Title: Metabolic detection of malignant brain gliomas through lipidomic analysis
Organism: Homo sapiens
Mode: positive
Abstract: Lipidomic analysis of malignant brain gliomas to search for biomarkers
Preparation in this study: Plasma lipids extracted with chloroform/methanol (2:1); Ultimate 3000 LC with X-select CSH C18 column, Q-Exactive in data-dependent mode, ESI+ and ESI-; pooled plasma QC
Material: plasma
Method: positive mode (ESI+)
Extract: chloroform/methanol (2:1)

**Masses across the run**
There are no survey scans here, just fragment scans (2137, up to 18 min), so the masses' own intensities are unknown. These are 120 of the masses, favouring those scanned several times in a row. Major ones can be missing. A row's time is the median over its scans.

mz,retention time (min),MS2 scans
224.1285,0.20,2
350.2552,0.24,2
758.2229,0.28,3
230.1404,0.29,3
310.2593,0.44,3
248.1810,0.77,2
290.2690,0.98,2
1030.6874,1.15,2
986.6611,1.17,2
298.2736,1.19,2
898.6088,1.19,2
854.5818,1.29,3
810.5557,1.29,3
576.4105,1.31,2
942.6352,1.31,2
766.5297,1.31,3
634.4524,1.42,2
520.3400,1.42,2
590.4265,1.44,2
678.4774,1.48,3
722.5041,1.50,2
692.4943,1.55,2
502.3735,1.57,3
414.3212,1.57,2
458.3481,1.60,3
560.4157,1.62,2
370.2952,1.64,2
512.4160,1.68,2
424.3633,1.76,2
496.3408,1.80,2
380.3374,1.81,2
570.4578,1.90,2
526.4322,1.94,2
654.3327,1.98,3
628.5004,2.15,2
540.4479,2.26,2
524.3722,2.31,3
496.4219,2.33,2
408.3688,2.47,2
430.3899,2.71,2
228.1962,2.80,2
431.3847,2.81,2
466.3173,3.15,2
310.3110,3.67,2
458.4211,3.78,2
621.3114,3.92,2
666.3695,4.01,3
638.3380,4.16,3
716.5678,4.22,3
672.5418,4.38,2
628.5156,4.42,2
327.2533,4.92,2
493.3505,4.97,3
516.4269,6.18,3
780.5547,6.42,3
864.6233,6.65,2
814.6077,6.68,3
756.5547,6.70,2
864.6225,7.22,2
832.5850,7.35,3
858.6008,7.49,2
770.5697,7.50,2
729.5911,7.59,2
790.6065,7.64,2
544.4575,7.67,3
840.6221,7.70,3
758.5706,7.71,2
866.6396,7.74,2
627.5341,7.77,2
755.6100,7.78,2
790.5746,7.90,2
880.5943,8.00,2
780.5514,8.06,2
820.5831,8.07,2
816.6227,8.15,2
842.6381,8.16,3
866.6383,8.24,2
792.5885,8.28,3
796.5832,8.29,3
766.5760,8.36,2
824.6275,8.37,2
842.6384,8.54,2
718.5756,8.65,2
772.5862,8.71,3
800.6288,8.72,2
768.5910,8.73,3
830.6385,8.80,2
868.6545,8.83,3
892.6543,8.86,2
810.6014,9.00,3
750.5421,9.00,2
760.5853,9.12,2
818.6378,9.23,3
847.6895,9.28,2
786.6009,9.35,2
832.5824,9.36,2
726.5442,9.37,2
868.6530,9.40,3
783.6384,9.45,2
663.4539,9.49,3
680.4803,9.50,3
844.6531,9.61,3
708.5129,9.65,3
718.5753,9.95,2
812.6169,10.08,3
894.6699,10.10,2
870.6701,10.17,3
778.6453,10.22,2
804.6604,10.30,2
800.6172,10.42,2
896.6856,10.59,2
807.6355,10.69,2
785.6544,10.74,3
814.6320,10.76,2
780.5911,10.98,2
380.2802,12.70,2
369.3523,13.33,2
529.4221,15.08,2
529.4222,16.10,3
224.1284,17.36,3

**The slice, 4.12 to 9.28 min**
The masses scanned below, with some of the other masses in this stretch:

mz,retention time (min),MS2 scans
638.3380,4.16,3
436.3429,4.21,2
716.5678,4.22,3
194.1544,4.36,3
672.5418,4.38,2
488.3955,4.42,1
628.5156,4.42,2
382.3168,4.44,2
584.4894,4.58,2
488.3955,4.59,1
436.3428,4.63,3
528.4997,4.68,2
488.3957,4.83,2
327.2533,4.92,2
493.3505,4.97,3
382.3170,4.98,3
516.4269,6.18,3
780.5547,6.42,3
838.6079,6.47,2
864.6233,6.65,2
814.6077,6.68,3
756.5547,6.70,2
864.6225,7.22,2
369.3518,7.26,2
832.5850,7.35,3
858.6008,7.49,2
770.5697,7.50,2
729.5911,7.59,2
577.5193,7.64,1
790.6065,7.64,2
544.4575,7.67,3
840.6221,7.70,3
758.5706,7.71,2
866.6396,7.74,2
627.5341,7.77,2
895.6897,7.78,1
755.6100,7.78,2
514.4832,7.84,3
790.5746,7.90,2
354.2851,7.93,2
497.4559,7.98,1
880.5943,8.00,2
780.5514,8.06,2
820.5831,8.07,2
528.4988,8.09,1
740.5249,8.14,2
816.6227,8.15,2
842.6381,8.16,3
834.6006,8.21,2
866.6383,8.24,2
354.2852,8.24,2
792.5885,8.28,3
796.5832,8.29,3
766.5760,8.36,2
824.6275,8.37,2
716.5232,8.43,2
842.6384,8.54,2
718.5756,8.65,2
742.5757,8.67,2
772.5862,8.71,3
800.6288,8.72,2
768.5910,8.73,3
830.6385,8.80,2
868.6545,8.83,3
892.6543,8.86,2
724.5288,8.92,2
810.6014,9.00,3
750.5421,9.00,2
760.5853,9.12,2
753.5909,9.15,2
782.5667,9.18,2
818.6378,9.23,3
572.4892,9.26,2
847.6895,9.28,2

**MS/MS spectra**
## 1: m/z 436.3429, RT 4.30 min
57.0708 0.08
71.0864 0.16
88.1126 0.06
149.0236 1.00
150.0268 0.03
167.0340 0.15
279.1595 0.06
Ion C26H46NO4+, likely [M+NH4]+ of C26H42O4; structure open. (p = 0.92). Class: Benzene and substituted derivatives.
Possible structures for C26H42O4 [M+NH4]+ (probability):
Dinonyl phthalate, CCCCCCCCCOC(=O)c1ccccc1C(=O)OCCCCCCCCC 0.11
Octyl decyl phthalate, CCCCCCCCCCOC(=O)c1ccccc1C(=O)OCCCCCCCC 0.05
1-O-heptyl 2-O-undecyl benzene-1,2-dicarboxylate, CCCCCCCCCCCOC(=O)c1ccccc1C(=O)OCCCCCCC 0.04
bis(2-ethylheptyl) benzene-1,2-dicarboxylate, CCCCCC(CC)COC(=O)c1ccccc1C(=O)OCC(CC)CCCCC 0.03
other 0.77
Assigned peaks:
57.0708 = C4H9+
71.0864 = C5H11+
149.0236 = C8H5O3+
167.0340 = C8H7O4+
279.1595 = C16H23O4+

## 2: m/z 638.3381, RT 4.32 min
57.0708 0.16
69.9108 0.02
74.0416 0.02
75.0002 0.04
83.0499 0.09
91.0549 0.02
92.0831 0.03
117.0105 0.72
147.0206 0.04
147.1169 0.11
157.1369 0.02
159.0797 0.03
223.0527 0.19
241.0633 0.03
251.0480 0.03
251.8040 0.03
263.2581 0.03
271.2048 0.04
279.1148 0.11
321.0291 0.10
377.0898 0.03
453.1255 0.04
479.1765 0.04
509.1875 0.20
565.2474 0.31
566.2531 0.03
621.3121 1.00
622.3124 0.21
Tentatively CC(C)(C)c1ccc(OP2OCC3(CO2)COP(=O)(Oc2ccc(C(C)(C)C)cc2C(C)(C)C)OC3)c(C(C)(C)C)c1 (C33H50O7P2, [M+NH4]+). (p = 0.58).
Possible structures for C33H50O7P2 [M+NH4]+ (probability):
CC(C)(C)c1ccc(OP2OCC3(CO2)COP(=O)(Oc2ccc(C(C)(C)C)cc2C(C)(C)C)OC3)c(C(C)(C)C)c1 0.58
other 0.42
Assigned peaks:
57.0708 = C4H9+
83.0499 = C5H7O+
147.0206 = C5H8O3P+
147.1169 = C11H15+
223.0527 = C11H12O3P+
279.1148 = C15H20O3P+
321.0291 = C11H15O7P2+
453.1255 = C21H27O7P2+
509.1875 = C25H35O7P2+
565.2474 = C29H43O7P2+
621.3121 = C33H51O7P2+

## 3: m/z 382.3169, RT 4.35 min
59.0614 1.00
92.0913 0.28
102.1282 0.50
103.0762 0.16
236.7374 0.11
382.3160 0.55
Small ions: 103.0762 C5H11O2+, 102.1282 C6H16N+, 59.0614 C2H7N2+.

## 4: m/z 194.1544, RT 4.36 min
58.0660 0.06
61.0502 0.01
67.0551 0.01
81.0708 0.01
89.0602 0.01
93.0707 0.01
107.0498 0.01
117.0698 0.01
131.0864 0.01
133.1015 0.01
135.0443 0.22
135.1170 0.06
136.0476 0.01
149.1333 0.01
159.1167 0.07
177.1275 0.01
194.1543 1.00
Ion C12H20NO+, likely [M+H]+ of C12H19NO; structure open.

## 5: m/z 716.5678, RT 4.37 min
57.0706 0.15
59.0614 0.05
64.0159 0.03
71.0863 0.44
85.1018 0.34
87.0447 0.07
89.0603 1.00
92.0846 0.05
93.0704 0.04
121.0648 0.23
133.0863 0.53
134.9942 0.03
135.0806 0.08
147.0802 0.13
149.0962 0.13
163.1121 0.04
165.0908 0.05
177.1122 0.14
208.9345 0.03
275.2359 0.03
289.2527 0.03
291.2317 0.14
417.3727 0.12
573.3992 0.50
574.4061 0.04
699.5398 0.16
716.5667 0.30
[M+NH4]+ of C40H74O9; a weak lead is CCCCCCCCCCCCCCCCCCc1ccc(OCCOCCOCCOCCOCCOCCOCCOCCO)cc1 or something close to it. (p = 0.52). Class: Phenol ethers.
Possible structures for C40H74O9 [M+NH4]+ (probability):
CCCCCCCCCCCCCCCCCCc1ccc(OCCOCCOCCOCCOCCOCCOCCOCCO)cc1 0.12
other 0.88
Assigned peaks:
57.0706 = C4H9+
71.0863 = C5H11+
85.1018 = C6H13+
87.0447 = C4H7O2+
93.0704 = C7H9+
121.0648 = C8H9O+
135.0806 = C9H11O+
147.0802 = C10H11O+
149.0962 = C10H13O+
165.0908 = C10H13O2+
291.2317 = C19H31O2+
573.3992 = C31H57O9+
716.5667 = C40H78NO9+ (precursor)

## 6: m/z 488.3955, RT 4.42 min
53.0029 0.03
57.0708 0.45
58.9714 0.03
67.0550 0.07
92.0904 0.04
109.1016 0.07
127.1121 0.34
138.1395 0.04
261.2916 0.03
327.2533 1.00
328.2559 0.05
Ion formula probably C27H54NO6+.
Assigned peaks:
57.0708 = C4H9+
67.0550 = C5H7+
109.1016 = C8H13+
127.1121 = C8H15O+
327.2533 = C19H35O4+

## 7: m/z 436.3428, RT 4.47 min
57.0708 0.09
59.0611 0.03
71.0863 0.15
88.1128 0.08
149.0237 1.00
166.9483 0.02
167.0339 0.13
Ion C26H46NO4+, likely [M+NH4]+ of C26H42O4; structure open. (p = 0.92). Class: Benzene and substituted derivatives.
Possible structures for C26H42O4 [M+NH4]+ (probability):
Dinonyl phthalate, CCCCCCCCCOC(=O)c1ccccc1C(=O)OCCCCCCCCC 0.11
Octyl decyl phthalate, CCCCCCCCCCOC(=O)c1ccccc1C(=O)OCCCCCCCC 0.05
1-O-heptyl 2-O-undecyl benzene-1,2-dicarboxylate, CCCCCCCCCCCOC(=O)c1ccccc1C(=O)OCCCCCCC 0.04
bis(2-ethylheptyl) benzene-1,2-dicarboxylate, CCCCCC(CC)COC(=O)c1ccccc1C(=O)OCC(CC)CCCCC 0.03
other 0.77
Assigned peaks:
57.0708 = C4H9+
71.0863 = C5H11+
149.0237 = C8H5O3+
167.0339 = C8H7O4+

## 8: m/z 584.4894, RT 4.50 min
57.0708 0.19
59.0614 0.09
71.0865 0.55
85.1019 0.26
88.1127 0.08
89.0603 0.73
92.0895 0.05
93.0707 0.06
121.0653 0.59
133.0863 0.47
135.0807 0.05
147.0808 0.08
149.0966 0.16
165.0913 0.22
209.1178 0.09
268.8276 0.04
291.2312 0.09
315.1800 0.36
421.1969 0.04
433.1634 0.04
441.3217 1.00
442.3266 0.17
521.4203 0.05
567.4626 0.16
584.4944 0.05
[M+NH4]+ of C34H62O6; a weak lead is CCCCCCCCCCOCCOCCOCCOCCOCCOc1ccc(CCCCCCCC)cc1 or something close to it. (p = 0.51).
Assigned peaks:
57.0708 = C4H9+
71.0865 = C5H11+
85.1019 = C6H13+
93.0707 = C7H9+
121.0653 = C8H9O+
135.0807 = C9H11O+
147.0808 = C10H11O+
149.0966 = C10H13O+
165.0913 = C10H13O2+
209.1178 = C12H17O3+
315.1800 = C16H27O6+
441.3217 = C25H45O6+
521.4203 = C32H57O5+
567.4626 = C34H63O6+
584.4944 = C34H66NO6+ (precursor)

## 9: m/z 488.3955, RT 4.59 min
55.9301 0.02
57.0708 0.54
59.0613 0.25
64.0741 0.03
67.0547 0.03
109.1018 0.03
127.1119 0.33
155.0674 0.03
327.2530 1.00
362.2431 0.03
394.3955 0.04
Ion formula probably C27H54NO6+.
Assigned peaks:
57.0708 = C4H9+
127.1119 = C8H15O+
327.2530 = C19H35O4+

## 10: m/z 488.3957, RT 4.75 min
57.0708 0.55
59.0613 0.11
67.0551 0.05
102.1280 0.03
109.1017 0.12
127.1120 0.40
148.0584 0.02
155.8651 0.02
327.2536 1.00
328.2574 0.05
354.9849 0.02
Ion formula probably C27H54NO6+.
Assigned peaks:
57.0708 = C4H9+
67.0551 = C5H7+
109.1017 = C8H13+
127.1120 = C8H15O+
327.2536 = C19H35O4+

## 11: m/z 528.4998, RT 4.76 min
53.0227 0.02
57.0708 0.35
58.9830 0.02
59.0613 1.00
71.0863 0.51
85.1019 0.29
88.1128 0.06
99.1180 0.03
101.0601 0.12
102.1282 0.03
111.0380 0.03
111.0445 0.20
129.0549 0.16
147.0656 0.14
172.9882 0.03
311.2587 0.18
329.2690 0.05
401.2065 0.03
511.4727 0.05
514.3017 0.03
Ion C32H66NO4+, likely [M+NH4]+ of C32H62O4; structure open. (p = 0.91). Class: Fatty Acyls.
Possible structures for C32H62O4 [M+NH4]+ (probability):
bis(11-methyldodecyl) hexanedioate, CC(C)CCCCCCCCCCOC(=O)CCCCC(=O)OCCCCCCCCCCC(C)C 0.16
ditridecyl hexanedioate, CCCCCCCCCCCCCOC(=O)CCCCC(=O)OCCCCCCCCCCCCC 0.12
other 0.72
Assigned peaks:
57.0708 = C4H9+
71.0863 = C5H11+
85.1019 = C6H13+
101.0601 = C5H9O2+
111.0445 = C6H7O2+
129.0549 = C6H9O3+
147.0656 = C6H11O4+
329.2690 = C19H37O4+
511.4727 = C32H63O4+

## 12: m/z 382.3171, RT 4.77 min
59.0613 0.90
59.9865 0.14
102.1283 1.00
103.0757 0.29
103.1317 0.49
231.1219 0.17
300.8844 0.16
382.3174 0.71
Small ions: 103.0757 C5H11O2+, 102.1283 C6H16N+, 59.0613 C2H7N2+.

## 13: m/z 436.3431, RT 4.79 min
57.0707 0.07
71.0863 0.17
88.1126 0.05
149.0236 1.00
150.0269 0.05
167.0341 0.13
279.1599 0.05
Ion C26H46NO4+, likely [M+NH4]+ of C26H42O4; structure open. (p = 0.92). Class: Benzene and substituted derivatives.
Possible structures for C26H42O4 [M+NH4]+ (probability):
Dinonyl phthalate, CCCCCCCCCOC(=O)c1ccccc1C(=O)OCCCCCCCCC 0.11
Octyl decyl phthalate, CCCCCCCCCCOC(=O)c1ccccc1C(=O)OCCCCCCCC 0.05
1-O-heptyl 2-O-undecyl benzene-1,2-dicarboxylate, CCCCCCCCCCCOC(=O)c1ccccc1C(=O)OCCCCCCC 0.04
bis(2-ethylheptyl) benzene-1,2-dicarboxylate, CCCCCC(CC)COC(=O)c1ccccc1C(=O)OCC(CC)CCCCC 0.03
other 0.77
Assigned peaks:
57.0707 = C4H9+
71.0863 = C5H11+
149.0236 = C8H5O3+
167.0341 = C8H7O4+
279.1599 = C16H23O4+

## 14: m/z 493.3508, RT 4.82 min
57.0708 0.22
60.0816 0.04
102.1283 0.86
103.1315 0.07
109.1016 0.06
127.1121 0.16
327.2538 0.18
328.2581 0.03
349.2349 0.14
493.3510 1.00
The ion is C27H50NaO6+.

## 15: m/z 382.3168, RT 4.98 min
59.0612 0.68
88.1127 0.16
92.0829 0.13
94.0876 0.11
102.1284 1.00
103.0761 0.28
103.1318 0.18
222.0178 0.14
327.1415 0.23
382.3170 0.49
Small ions: 103.0761 C5H11O2+, 102.1284 C6H16N+, 88.1127 C5H14N+, 59.0612 C2H7N2+.

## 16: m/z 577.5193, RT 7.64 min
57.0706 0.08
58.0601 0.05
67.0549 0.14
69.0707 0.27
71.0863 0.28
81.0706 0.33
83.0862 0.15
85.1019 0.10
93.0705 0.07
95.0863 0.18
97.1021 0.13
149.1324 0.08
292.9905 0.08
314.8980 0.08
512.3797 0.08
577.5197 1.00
Ion formula probably C37H69O4+. (p = 0.88). Class: Glycerolipids.
Assigned peaks:
57.0706 = C4H9+
67.0549 = C5H7+
69.0707 = C5H9+
71.0863 = C5H11+
81.0706 = C6H9+
83.0862 = C6H11+
85.1019 = C6H13+
93.0705 = C7H9+
95.0863 = C7H11+
97.1021 = C7H13+
149.1324 = C11H17+
577.5197 = C37H69O4+ (precursor)

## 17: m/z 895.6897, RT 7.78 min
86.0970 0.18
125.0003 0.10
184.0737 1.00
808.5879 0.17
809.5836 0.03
Ion formula probably C51H96N2O8P+. This ion alone may not settle the call. (p = 0.73).
Assigned peaks:
86.0970 = C5H12N+
125.0003 = C2H6O4P+
184.0737 = C5H15NO4P+
808.5879 = C46H83NO8P+

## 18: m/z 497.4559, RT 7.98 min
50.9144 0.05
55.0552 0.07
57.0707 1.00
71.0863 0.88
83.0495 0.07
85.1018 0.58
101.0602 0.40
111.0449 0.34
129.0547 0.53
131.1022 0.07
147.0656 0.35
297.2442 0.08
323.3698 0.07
The ion is C31H61O4+. (p = 0.99). Class: Fatty Acyls.
Assigned peaks:
55.0552 = C4H7+
57.0707 = C4H9+
71.0863 = C5H11+
83.0495 = C5H7O+
85.1018 = C6H13+
101.0602 = C5H9O2+
111.0449 = C6H7O2+
129.0547 = C6H9O3+
147.0656 = C6H11O4+
297.2442 = C18H33O3+
323.3698 = C23H47+

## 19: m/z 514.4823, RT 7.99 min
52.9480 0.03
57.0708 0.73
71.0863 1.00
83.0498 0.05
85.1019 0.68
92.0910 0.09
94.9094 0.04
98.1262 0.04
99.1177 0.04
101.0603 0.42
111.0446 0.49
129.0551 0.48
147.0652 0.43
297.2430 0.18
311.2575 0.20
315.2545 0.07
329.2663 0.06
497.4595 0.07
Ion C31H64NO4+, likely [M+NH4]+ of C31H60O4; structure open. (p = 0.99).
Possible structures for C31H60O4 [M+NH4]+ (probability):
1-O-dodecyl 6-O-tridecyl hexanedioate, CCCCCCCCCCCCCOC(=O)CCCCC(=O)OCCCCCCCCCCCC 0.11
CC(C)CCCCCCCCCCOC(=O)CCCCC(=O)OCCCCCCCCCC(C)C (in silico) 0.04
other 0.85
Assigned peaks:
57.0708 = C4H9+
71.0863 = C5H11+
83.0498 = C5H7O+
85.1019 = C6H13+
99.1177 = C7H15+
101.0603 = C5H9O2+
111.0446 = C6H7O2+
129.0551 = C6H9O3+
147.0652 = C6H11O4+
315.2545 = C18H35O4+
497.4595 = C31H61O4+

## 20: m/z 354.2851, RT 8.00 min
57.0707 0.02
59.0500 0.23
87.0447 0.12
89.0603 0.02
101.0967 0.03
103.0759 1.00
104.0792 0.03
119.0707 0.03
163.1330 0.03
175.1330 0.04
Ion C17H40NO6+, likely [M+NH4]+ of C17H36O6; structure open. (p = 0.95). Class: Organooxygen compounds.
Possible structures for C17H36O6 [M+NH4]+ (probability):
CCCCOCCOCCOCOCCOCCOCCCC 0.42
other 0.58
Assigned peaks:
59.0500 = C3H7O+
87.0447 = C4H7O2+
103.0759 = C5H11O2+
175.1330 = C9H19O3+

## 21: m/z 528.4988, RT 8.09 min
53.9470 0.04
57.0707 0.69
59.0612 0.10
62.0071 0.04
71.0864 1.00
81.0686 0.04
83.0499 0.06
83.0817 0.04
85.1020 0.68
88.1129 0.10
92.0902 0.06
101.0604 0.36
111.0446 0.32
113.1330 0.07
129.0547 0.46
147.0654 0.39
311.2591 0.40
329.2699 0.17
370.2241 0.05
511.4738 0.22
The ion is C32H66NO4+. (p = 1.00). Class: Fatty Acyls.
Assigned peaks:
57.0707 = C4H9+
71.0864 = C5H11+
83.0499 = C5H7O+
85.1020 = C6H13+
101.0604 = C5H9O2+
111.0446 = C6H7O2+
113.1330 = C8H17+
129.0547 = C6H9O3+
147.0654 = C6H11O4+
329.2699 = C19H37O4+
511.4738 = C32H63O4+

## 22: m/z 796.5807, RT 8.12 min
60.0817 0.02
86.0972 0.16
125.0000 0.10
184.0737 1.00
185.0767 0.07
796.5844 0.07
Ion formula probably C45H83NO8P+.
Assigned peaks:
86.0972 = C5H12N+
125.0000 = C2H6O4P+
184.0737 = C5H15NO4P+
796.5844 = C45H83NO8P+ (precursor)

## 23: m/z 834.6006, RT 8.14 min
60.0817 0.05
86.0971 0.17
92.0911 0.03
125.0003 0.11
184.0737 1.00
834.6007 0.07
PC 40:6, C48H84NO8P, [M+H]+; phosphatidylcholine by its class-specific fragments.
Assigned peaks:
60.0817 = C3H10N+
86.0971 = C5H12N+
125.0003 = C2H6O4P+
184.0737 = C5H15NO4P+
834.6007 = C48H85NO8P+ (precursor)

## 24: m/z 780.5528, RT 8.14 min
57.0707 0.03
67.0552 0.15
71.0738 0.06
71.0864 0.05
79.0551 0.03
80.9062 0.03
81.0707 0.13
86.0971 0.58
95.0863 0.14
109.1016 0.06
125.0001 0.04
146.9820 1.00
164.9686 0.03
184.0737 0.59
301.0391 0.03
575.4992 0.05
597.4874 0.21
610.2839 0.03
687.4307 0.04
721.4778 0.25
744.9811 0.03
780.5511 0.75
Ion C42H80NNaO8P+, likely [M+Na]+ of C42H80NO8P; structure open. (p = 0.97). Class: Glycerophospholipids.
Assigned peaks:
67.0552 = C5H7+
71.0864 = C5H11+
81.0707 = C6H9+
86.0971 = C5H12N+
95.0863 = C7H11+
109.1016 = C8H13+
146.9820 = C2H5NaO4P+
721.4778 = C39H71NaO8P+
780.5511 = C42H80NNaO8P+ (precursor)

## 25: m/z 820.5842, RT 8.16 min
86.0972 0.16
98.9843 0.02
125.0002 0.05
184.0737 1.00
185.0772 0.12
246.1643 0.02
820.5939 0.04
The ion is C47H83NO8P+. (p = 0.99).
Assigned peaks:
86.0972 = C5H12N+
125.0002 = C2H6O4P+
184.0737 = C5H15NO4P+
820.5939 = C47H83NO8P+ (precursor)

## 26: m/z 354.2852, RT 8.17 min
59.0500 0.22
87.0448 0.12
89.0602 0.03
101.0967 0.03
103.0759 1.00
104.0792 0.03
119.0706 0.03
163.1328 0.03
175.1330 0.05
Ion C17H40NO6+, likely [M+NH4]+ of C17H36O6; structure open. (p = 0.95). Class: Organooxygen compounds.
Possible structures for C17H36O6 [M+NH4]+ (probability):
CCCCOCCOCCOCOCCOCCOCCCC 0.42
other 0.58
Assigned peaks:
59.0500 = C3H7O+
87.0448 = C4H7O2+
103.0759 = C5H11O2+
175.1330 = C9H19O3+

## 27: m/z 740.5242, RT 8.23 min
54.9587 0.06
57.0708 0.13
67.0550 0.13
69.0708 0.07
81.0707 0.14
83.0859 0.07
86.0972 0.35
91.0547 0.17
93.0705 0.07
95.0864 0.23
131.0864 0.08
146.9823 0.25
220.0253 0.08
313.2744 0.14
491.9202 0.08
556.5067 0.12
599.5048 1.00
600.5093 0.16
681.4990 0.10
Ion C41H75NO8P+, likely [M+H]+ of C41H74NO8P; structure open. (p = 0.99). Class: Glycerophospholipids.
Assigned peaks:
57.0708 = C4H9+
67.0550 = C5H7+
69.0708 = C5H9+
81.0707 = C6H9+
83.0859 = C6H11+
86.0972 = C5H12N+
91.0547 = C7H7+
93.0705 = C7H9+
95.0864 = C7H11+
131.0864 = C10H11+
220.0253 = C10H6NO5+
313.2744 = C19H37O3+
599.5048 = C39H67O4+

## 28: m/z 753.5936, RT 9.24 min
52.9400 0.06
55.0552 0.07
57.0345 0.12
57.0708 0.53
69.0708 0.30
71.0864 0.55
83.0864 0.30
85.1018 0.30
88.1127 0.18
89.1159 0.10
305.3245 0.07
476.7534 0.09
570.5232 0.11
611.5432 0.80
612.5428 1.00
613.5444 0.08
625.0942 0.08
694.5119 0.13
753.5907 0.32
Ion formula probably C41H83N2NaO6P+. This scan alone may not settle the call. (p = 0.69).
Assigned peaks:
55.0552 = C4H7+
57.0345 = C3H5O+
57.0708 = C4H9+
69.0708 = C5H9+
71.0864 = C5H11+
83.0864 = C6H11+
85.1018 = C6H13+
88.1127 = C5H14N+
570.5232 = C36H69NNaO2+
753.5907 = C41H83N2NaO6P+ (precursor)

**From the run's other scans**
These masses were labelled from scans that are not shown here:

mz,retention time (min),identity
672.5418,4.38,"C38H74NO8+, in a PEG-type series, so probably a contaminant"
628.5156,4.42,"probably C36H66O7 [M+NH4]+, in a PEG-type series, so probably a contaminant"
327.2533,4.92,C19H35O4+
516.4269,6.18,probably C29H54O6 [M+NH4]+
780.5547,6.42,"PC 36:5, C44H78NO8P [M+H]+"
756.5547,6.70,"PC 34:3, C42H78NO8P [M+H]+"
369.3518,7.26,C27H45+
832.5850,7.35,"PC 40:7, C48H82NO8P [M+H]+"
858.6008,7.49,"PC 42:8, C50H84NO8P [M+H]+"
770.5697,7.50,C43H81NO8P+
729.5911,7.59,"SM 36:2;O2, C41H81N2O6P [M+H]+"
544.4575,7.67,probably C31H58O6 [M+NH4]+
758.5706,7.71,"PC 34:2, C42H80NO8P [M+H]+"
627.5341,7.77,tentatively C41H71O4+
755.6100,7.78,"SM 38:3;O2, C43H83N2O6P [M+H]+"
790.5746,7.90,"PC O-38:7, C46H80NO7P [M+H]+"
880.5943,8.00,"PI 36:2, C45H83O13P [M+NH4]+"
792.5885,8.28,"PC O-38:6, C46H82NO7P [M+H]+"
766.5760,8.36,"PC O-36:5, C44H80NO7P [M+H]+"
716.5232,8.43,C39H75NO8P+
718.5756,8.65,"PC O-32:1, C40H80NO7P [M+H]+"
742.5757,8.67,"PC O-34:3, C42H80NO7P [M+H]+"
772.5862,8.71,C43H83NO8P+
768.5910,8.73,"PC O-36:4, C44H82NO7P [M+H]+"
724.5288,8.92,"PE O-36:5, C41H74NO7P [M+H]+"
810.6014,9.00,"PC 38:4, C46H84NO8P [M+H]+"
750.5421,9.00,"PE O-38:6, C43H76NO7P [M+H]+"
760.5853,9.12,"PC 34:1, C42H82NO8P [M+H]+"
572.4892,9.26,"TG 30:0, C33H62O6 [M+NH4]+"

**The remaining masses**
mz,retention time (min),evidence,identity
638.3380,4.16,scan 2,"tentatively CC(C)(C)c1ccc(OP2OCC3(CO2)COP(=O)(Oc2ccc(C(C)(C)C)cc2C(C)(C)C)OC3)c(C(C)(C)C)c1, C33H50O7P2 [M+NH4]+, usually a lab contaminant"
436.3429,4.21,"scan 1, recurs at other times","probably C26H42O4 [M+NH4]+ (perhaps background, or a peak's tail)"
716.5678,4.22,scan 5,"tentatively CCCCCCCCCCCCCCCCCCc1ccc(OCCOCCOCCOCCOCCOCCOCCOCCO)cc1 or an isomer, C40H74O9 [M+NH4]+, usually a lab contaminant"
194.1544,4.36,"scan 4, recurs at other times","probably C12H19NO [M+H]+ (perhaps background, or a peak's tail)"
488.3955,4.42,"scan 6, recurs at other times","tentatively C27H54NO6+ (perhaps background, or a peak's tail)"
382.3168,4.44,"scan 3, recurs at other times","not assigned (perhaps background, or a peak's tail)"
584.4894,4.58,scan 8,"tentatively CCCCCCCCCCOCCOCCOCCOCCOCCOc1ccc(CCCCCCCC)cc1 or an isomer, C34H62O6 [M+NH4]+, usually a lab contaminant"
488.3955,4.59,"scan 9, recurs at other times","tentatively C27H54NO6+ (perhaps background, or a peak's tail)"
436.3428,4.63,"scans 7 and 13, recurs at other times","probably C26H42O4 [M+NH4]+ (perhaps background, or a peak's tail)"
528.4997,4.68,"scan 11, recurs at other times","probably C32H62O4 [M+NH4]+ (perhaps background, or a peak's tail)"
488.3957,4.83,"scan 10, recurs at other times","tentatively C27H54NO6+ (perhaps background, or a peak's tail)"
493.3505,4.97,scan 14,probably C27H50NaO6+
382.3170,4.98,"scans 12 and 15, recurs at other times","not assigned (perhaps background, or a peak's tail)"
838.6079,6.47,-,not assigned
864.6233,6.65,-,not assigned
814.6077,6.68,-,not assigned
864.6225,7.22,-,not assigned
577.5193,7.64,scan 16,tentatively C37H69O4+
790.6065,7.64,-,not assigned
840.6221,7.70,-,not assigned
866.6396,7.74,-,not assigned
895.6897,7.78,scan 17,tentatively C51H96N2O8P+
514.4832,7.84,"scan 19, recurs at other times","probably C31H60O4 [M+NH4]+ (perhaps background, or a peak's tail)"
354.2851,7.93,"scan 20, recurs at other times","probably C17H36O6 [M+NH4]+ (perhaps background, or a peak's tail)"
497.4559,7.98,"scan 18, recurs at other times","C31H61O4+ (perhaps background, or a peak's tail)"
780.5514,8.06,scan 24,probably C42H80NO8P [M+Na]+
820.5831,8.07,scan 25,C47H83NO8P+
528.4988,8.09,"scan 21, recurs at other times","C32H66NO4+ (perhaps background, or a peak's tail)"
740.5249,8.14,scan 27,probably C41H74NO8P [M+H]+
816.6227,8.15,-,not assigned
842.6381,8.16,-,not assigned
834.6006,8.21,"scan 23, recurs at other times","PC 40:6, C48H84NO8P [M+H]+ (perhaps background, or a peak's tail)"
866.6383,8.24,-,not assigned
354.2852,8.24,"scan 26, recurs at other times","probably C17H36O6 [M+NH4]+ (perhaps background, or a peak's tail)"
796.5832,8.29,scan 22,tentatively C45H83NO8P+
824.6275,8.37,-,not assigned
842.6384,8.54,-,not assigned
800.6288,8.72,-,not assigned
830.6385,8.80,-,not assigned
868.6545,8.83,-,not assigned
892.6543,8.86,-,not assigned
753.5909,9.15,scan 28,tentatively C41H83N2NaO6P+
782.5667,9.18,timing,probably [M+Na]+ of the molecule that gives 760.5853 (PC 34:1)
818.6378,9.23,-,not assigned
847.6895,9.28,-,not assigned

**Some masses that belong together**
- At 9.12 min, 2 masses probably come from one molecule, PC 34:1 (C42H82NO8P): 760.5853 [M+H]+ and 782.5667 [M+Na]+.